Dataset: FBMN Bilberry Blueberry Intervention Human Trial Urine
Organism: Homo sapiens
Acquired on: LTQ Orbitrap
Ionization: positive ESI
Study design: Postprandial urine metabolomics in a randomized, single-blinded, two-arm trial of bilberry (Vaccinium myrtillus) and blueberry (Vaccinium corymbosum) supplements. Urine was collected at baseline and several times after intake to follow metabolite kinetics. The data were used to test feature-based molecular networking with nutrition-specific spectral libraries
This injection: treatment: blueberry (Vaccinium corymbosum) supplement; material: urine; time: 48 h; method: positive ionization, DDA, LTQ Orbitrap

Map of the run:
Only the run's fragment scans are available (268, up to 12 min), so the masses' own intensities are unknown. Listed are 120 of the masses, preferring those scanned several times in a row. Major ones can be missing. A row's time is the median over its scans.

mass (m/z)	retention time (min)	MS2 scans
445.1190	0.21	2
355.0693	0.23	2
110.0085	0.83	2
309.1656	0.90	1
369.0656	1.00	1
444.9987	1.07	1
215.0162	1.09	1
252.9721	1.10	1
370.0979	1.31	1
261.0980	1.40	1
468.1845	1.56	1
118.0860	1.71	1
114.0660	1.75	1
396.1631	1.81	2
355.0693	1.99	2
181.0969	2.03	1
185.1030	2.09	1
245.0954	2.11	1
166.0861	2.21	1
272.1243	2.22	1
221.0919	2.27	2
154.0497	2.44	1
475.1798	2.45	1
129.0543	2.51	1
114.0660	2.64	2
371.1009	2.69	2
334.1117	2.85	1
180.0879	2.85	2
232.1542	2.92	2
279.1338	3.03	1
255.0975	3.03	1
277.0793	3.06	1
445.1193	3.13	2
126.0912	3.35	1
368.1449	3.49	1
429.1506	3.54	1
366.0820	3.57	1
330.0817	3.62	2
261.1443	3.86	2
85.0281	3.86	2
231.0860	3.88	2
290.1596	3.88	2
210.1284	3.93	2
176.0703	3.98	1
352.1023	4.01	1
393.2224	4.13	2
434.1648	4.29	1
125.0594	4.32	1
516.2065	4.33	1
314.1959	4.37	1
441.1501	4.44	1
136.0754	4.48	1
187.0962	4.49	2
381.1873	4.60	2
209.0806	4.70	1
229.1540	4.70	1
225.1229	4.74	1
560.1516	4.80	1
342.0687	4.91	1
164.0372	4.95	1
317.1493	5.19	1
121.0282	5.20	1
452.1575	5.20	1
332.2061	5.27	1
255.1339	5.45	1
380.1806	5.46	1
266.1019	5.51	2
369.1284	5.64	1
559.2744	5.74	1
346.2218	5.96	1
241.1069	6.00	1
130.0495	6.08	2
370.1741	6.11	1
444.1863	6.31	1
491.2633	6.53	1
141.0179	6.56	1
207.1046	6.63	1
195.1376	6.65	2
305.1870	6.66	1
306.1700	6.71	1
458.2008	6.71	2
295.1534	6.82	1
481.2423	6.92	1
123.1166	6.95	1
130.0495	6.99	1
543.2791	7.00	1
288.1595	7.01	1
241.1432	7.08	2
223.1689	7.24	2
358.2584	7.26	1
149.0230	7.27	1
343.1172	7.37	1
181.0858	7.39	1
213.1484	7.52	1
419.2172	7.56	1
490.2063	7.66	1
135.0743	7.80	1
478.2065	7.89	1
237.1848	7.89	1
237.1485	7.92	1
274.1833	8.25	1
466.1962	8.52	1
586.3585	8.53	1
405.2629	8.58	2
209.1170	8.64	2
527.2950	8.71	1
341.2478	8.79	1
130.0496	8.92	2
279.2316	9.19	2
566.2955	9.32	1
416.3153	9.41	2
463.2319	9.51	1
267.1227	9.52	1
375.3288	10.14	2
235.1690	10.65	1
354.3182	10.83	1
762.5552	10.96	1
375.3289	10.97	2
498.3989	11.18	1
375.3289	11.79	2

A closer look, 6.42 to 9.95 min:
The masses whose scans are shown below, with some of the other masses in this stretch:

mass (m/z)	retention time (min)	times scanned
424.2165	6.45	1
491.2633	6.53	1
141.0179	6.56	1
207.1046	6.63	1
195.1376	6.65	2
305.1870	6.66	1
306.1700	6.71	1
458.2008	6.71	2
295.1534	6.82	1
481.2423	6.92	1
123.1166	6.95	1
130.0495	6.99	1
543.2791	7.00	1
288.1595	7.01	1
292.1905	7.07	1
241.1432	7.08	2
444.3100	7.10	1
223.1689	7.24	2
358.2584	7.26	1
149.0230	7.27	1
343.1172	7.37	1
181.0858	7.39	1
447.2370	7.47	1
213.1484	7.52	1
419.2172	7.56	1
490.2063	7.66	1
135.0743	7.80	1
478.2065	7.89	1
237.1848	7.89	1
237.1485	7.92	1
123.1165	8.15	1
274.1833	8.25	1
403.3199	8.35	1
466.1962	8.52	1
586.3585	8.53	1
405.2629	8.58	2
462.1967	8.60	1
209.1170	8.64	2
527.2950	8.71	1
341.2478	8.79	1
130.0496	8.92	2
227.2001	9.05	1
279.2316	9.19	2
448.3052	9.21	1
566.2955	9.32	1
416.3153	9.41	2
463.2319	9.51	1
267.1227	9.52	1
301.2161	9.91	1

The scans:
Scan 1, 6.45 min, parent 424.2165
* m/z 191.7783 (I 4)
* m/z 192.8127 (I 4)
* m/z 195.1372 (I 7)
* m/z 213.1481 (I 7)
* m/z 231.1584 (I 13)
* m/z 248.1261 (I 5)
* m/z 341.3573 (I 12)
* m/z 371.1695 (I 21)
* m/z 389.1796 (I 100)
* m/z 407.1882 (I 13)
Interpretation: C18H34NO10+; most likely C18H30O10 as [M+NH4]+. No structure assigned. Confidence 0.91.
Fragment ions: 389.1796 C18H29O9+ (H2O + NH3 lost); 371.1695 C18H27O8+ (2 H2O + NH3 lost); 231.1584 C12H23O4+; 213.1481 C12H21O3+; 195.1372 C12H19O2+

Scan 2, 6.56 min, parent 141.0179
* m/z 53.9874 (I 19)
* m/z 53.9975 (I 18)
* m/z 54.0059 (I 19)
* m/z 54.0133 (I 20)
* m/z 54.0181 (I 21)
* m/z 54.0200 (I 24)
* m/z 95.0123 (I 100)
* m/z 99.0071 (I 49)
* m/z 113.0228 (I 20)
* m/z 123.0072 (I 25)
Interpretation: Ion formula C6H5O4+; adduct and structure open. Much of the strong signal is not assigned to this ion.

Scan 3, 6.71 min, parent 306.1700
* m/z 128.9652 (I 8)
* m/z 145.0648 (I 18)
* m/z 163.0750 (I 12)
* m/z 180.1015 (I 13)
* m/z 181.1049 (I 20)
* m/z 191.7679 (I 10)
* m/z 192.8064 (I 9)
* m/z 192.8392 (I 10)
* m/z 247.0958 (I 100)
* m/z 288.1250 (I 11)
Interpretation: Best ion formula, uncertain: C17H24NO4+. Confidence 0.85.
Fragment ions: 247.0958 C14H15O4+ (C3H9N lost); 180.1015 C10H14NO2+; 163.0750 C10H11O2+; 145.0648 C10H9O+

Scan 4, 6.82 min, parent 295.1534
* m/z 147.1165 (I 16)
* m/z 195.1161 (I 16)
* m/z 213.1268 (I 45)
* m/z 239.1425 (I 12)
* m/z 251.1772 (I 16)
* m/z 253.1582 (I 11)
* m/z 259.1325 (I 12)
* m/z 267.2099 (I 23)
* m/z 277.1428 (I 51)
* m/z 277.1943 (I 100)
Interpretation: C16H23O5+; most likely C16H22O5 as [M+H]+. No structure assigned. Much of the strong signal is not assigned to this ion.

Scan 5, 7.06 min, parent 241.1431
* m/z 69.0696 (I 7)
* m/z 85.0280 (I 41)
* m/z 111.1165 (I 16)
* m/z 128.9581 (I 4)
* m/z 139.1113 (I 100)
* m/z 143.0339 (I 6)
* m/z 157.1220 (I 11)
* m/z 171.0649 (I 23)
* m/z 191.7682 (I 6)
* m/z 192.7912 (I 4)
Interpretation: Ion formula C13H21O4+; adduct and structure open. Confidence 0.98.
Fragment ions: 171.0649 C8H11O4+ (C5H10 lost); 157.1220 C9H17O2+ (C4H4O2 lost); 139.1113 C9H15O+; 111.1165 C8H15+; 85.0280 C4H5O2+; 69.0696 C5H9+

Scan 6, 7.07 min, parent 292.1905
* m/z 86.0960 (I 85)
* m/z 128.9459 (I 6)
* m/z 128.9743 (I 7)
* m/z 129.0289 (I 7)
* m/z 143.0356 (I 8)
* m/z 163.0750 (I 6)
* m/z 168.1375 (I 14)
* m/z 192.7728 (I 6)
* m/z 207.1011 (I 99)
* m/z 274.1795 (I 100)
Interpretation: Ion formula C17H26NO3+; adduct and structure open. Confidence 1.00.
Fragment ions: 274.1795 C17H24NO2+ (H2O lost); 207.1011 C12H15O3+ (C5H11N lost); 168.1375 C10H18NO+; 163.0750 C10H11O2+; 86.0960 C5H12N+

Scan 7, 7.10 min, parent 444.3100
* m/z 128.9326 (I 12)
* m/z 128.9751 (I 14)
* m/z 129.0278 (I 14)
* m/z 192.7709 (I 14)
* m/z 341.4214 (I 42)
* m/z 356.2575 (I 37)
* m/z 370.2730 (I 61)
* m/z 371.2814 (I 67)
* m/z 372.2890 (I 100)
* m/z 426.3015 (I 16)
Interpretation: Ion formula C27H42NO4+; adduct and structure open. Confidence 0.95.
Fragment ions: 372.2890 C24H38NO2+ (C3H4O2 lost); 371.2814 C24H37NO2+•; 370.2730 C24H36NO2+ (C3H6O2 lost); 356.2575 C23H34NO2+ (C4H8O2 lost)

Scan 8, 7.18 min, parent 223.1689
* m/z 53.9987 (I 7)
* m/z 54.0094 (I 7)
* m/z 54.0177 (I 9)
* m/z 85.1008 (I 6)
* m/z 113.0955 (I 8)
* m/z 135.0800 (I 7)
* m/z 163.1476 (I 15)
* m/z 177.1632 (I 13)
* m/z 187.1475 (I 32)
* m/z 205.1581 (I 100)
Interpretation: Ion formula C14H23O2+; adduct and structure open. Confidence 1.00.
Fragment ions: 205.1581 C14H21O+ (H2O lost); 187.1475 C14H19+ (2 H2O lost); 177.1632 C13H21+ (CH2O2 lost); 163.1476 C12H19+ (C2H4O2 lost); 135.0800 C9H11O+ (C5H12O lost); 113.0955 C7H13O+; 85.1008 C6H13+

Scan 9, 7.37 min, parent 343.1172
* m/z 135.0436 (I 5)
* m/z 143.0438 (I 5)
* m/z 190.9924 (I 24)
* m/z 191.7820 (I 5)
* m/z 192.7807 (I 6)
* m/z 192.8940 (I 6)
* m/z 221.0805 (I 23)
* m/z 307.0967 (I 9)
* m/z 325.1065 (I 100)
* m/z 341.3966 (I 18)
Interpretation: C19H19O6+; most likely C19H18O6 as [M+H]+. No structure assigned. Confidence 0.79.
Fragment ions: 325.1065 C19H17O5+ (H2O lost); 307.0967 C19H15O4+ (2 H2O lost); 221.0805 C12H13O4+; 135.0436 C8H7O2+

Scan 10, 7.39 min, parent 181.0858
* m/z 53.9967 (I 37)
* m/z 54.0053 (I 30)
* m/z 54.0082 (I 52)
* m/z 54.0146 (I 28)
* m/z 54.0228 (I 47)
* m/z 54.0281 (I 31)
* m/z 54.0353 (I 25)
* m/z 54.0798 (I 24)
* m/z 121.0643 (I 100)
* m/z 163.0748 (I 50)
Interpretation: C10H13O3+; most likely C10H12O3 as [M+H]+. No structure assigned. Much of the strong signal is not assigned to this ion.

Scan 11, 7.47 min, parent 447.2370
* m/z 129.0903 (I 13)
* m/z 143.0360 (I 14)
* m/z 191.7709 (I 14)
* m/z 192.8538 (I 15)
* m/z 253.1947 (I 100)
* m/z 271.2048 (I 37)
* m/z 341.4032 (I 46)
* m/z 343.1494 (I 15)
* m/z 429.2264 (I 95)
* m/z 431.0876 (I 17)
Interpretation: Ion formula C25H35O7+; adduct and structure open. Confidence 0.97.
Fragment ions: 429.2264 C25H33O6+ (H2O lost); 271.2048 C19H27O+; 253.1947 C19H25+; 129.0903 C7H13O2+

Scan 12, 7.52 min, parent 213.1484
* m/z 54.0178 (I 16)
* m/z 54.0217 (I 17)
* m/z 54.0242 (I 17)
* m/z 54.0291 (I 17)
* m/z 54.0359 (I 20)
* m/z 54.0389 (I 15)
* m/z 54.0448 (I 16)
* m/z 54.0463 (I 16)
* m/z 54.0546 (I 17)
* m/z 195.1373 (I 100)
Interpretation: C12H21O3+; most likely C12H20O3 as [M+H]+. No structure assigned. Much of the strong signal is not assigned to this ion.

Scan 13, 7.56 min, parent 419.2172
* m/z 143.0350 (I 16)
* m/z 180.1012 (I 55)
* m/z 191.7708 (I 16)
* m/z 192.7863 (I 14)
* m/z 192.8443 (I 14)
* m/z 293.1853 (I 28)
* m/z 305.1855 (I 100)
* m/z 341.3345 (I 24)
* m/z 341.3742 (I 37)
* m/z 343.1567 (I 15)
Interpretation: Best ion formula, uncertain: C22H31N2O6+. Confidence 0.57.
Fragment ions: 305.1855 C17H25N2O3+; 293.1853 C16H25N2O3+; 180.1012 C10H14NO2+

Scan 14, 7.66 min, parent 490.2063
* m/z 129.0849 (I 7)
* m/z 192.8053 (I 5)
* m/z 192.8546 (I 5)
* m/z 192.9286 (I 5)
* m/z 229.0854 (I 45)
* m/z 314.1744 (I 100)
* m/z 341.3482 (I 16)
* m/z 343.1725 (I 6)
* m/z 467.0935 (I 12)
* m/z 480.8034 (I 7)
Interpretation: C25H32NO9+; most likely C25H31NO9 as [M+H]+. No structure assigned. Confidence 0.76.
Fragment ions: 314.1744 C19H24NO3+; 229.0854 C14H13O3+

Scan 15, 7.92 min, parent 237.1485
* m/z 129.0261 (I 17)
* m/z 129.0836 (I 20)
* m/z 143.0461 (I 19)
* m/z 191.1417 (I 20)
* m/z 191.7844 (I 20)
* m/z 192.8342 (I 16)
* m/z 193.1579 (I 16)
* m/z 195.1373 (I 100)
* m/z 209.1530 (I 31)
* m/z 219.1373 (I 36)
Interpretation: Ion formula C14H21O3+; adduct and structure open. Confidence 0.96.
Fragment ions: 219.1373 C14H19O2+ (H2O lost); 209.1530 C13H21O2+ (CO lost); 195.1373 C12H19O2+ (C2H2O lost); 193.1579 C13H21O+ (CO2 lost); 191.1417 C13H19O+ (CH2O2 lost)

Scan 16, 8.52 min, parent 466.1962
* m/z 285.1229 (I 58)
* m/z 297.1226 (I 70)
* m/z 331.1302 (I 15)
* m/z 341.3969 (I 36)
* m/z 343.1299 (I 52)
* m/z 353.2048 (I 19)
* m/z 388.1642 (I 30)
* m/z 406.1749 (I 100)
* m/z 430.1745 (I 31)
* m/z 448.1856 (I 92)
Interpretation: C25H28N3O6+; most likely C25H27N3O6 as [M+H]+. No structure assigned. Confidence 0.91. Likely class: Tetrapyrroles and derivatives.
Fragment ions: 448.1856 C25H26N3O5+ (H2O lost); 430.1745 C25H24N3O4+ (2 H2O lost); 406.1749 C23H24N3O4+ (C2H4O2 lost); 388.1642 C23H22N3O3+ (C2H6O3 lost); 343.1299 C21H17N3O2+•; 331.1302 C20H17N3O2+•; 297.1226 C17H17N2O3+; 285.1229 C16H17N2O3+
Ranked candidates for C25H27N3O6 [M+H]+: Uroerythrin, C=CC1=C(C)C(=O)N=C1C=c1[nH]c(=Cc2[nH]c(O)c(C)c2CCC(=O)O)c(CCC(=O)O)c1C, p=0.25; C=CC1=C(C)C(=Cc2[nH]c(C=C3NC(=O)C(C)=C3CCC(=O)O)c(CCC(=O)O)c2C)NC1=O, p=0.23; not listed, p=0.52

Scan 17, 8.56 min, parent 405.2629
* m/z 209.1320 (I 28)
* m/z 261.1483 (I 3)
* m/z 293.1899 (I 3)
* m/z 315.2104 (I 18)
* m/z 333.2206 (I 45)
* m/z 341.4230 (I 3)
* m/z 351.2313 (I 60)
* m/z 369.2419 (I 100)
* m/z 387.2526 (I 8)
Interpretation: C24H37O5+; most likely C24H36O5 as [M+H]+. No structure assigned. Confidence 0.87. Likely class: Steroids and steroid derivatives.
Fragment ions: 387.2526 C24H35O4+ (H2O lost); 369.2419 C24H33O3+ (2 H2O lost); 351.2313 C24H31O2+ (3 H2O lost); 333.2206 C24H29O+; 315.2104 C24H27+; 209.1320 C16H17+
Ranked candidates for C24H36O5 [M+H]+: 12alpha-hydroxy-3,7-diketocholanic acid, CC(CCC(=O)O)C1CCC2C3C(=O)CC4CC(=O)CCC4(C)C3CC(O)C12C, p=0.12; 3alpha,12alpha-Dihydroxy-6-oxo-5beta-chol-7-en-24-oic Acid, CC(CCC(=O)O)C1CCC2C3=CC(=O)C4CC(O)CCC4(C)C3CC(O)C21C, p=0.06; not listed, p=0.82

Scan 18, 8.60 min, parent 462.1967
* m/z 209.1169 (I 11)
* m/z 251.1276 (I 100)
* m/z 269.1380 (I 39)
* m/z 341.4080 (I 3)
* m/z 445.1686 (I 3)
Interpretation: C20H32NO11+; most likely C20H28O11 as [M+NH4]+. No structure assigned. Confidence 0.86.
Fragment ions: 269.1380 C14H21O5+; 251.1276 C14H19O4+; 209.1169 C12H17O3+

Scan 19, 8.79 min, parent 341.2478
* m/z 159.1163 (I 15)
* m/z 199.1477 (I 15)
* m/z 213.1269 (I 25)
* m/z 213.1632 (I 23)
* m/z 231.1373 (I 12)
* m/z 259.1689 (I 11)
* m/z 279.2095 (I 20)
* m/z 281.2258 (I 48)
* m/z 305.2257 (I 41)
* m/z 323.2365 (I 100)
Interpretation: Ion formula C23H33O2+; adduct and structure open. Confidence 1.00. Likely class: Steroids and steroid derivatives.
Fragment ions: 323.2365 C23H31O+ (H2O lost); 305.2257 C23H29+ (2 H2O lost); 281.2258 C21H29+ (C2H4O2 lost); 279.2095 C21H27+ (C2H6O2 lost); 259.1689 C17H23O2+ (C6H10 lost); 231.1373 C15H19O2+; 213.1632 C16H21+; 213.1269 C15H17O+; 199.1477 C15H19+; 159.1163 C12H15+

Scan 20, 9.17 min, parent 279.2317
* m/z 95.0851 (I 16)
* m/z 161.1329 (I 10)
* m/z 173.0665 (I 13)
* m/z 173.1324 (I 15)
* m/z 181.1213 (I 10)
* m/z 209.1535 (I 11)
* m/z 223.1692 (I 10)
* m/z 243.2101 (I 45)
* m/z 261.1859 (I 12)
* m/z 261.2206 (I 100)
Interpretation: Ion formula C18H31O2+; adduct and structure open. Confidence 1.00.
Fragment ions: 261.2206 C18H29O+ (H2O lost); 243.2101 C18H27+ (2 H2O lost); 223.1692 C14H23O2+ (C4H8 lost); 209.1535 C13H21O2+ (C5H10 lost); 181.1213 C11H17O2+ (C7H14 lost); 161.1329 C12H17+; 95.0851 C7H11+

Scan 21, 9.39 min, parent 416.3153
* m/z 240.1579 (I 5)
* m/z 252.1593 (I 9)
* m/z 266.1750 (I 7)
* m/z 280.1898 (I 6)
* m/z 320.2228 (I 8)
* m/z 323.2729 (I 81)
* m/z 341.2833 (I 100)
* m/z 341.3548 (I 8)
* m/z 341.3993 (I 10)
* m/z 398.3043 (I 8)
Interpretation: Ion formula C26H42NO3+; adduct and structure open. Confidence 1.00. Likely class: Steroids and steroid derivatives.
Fragment ions: 398.3043 C26H40NO2+ (H2O lost); 341.2833 C24H37O+ (C2H5NO2 lost); 323.2729 C24H35+ (C2H7NO3 lost); 280.1898 C16H26NO3+; 266.1750 C15H24NO3+; 252.1593 C14H22NO3+; 240.1579 C13H22NO3+

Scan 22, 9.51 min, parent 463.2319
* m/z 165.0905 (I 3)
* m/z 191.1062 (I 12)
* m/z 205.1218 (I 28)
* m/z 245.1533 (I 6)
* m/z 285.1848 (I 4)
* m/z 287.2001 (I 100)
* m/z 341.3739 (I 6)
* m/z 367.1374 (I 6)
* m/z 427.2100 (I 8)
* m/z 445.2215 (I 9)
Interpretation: Ion formula C25H35O8+; adduct and structure open. Confidence 1.00.
Fragment ions: 445.2215 C25H33O7+ (H2O lost); 427.2100 C25H31O6+ (2 H2O lost); 367.1374 C18H23O8+ (C7H12 lost); 287.2001 C19H27O2+; 285.1848 C19H25O2+; 245.1533 C16H21O2+; 205.1218 C13H17O2+; 191.1062 C12H15O2+

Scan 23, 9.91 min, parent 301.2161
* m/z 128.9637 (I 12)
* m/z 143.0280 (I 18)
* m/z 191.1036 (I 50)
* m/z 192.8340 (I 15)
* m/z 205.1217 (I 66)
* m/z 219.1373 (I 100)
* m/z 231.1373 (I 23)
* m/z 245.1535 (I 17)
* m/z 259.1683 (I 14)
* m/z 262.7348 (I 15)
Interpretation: Ion formula C20H29O2+; adduct and structure open. Confidence 0.96.
Fragment ions: 259.1683 C17H23O2+ (C3H6 lost); 245.1535 C16H21O2+ (C4H8 lost); 231.1373 C15H19O2+ (C5H10 lost); 219.1373 C14H19O2+ (C6H10 lost); 205.1217 C13H17O2+ (C7H12 lost)

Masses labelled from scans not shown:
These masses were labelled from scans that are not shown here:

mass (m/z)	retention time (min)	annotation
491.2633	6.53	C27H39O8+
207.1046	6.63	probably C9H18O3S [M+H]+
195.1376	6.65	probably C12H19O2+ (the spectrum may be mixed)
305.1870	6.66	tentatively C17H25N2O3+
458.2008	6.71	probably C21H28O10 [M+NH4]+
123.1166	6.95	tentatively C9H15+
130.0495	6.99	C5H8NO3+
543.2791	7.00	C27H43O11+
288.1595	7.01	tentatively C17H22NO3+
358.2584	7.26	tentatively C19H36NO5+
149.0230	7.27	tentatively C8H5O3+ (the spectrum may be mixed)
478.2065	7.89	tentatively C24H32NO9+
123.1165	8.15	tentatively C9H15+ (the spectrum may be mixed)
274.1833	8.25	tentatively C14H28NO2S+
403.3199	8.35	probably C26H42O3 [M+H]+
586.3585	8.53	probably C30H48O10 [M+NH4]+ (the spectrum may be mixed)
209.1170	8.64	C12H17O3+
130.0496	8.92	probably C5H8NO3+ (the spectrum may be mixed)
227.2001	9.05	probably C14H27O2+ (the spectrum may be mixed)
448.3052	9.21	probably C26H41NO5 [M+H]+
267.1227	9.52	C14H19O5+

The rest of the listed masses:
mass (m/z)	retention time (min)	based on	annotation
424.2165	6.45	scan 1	probably C18H30O10 [M+NH4]+
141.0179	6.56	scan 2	probably C6H5O4+ (the spectrum may be mixed)
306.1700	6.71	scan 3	tentatively C17H24NO4+
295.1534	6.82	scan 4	probably C16H22O5 [M+H]+ (the spectrum may be mixed)
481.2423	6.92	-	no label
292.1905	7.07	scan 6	C17H26NO3+
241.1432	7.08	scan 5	C13H21O4+
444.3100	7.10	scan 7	C27H42NO4+
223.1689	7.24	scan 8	C14H23O2+
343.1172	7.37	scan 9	probably C19H18O6 [M+H]+
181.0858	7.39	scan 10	probably C10H12O3 [M+H]+ (the spectrum may be mixed)
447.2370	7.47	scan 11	C25H35O7+
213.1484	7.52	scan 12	probably C12H20O3 [M+H]+ (the spectrum may be mixed)
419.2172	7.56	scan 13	tentatively C22H31N2O6+
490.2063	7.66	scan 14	probably C25H31NO9 [M+H]+
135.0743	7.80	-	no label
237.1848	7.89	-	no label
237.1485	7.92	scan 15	C14H21O3+
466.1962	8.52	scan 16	probably C25H27N3O6 [M+H]+
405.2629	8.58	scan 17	probably C24H36O5 [M+H]+
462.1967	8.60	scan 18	probably C20H28O11 [M+NH4]+
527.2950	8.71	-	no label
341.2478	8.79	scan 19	C23H33O2+
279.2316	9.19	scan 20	C18H31O2+
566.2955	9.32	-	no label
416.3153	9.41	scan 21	C26H42NO3+
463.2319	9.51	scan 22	C25H35O8+
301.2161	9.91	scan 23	C20H29O2+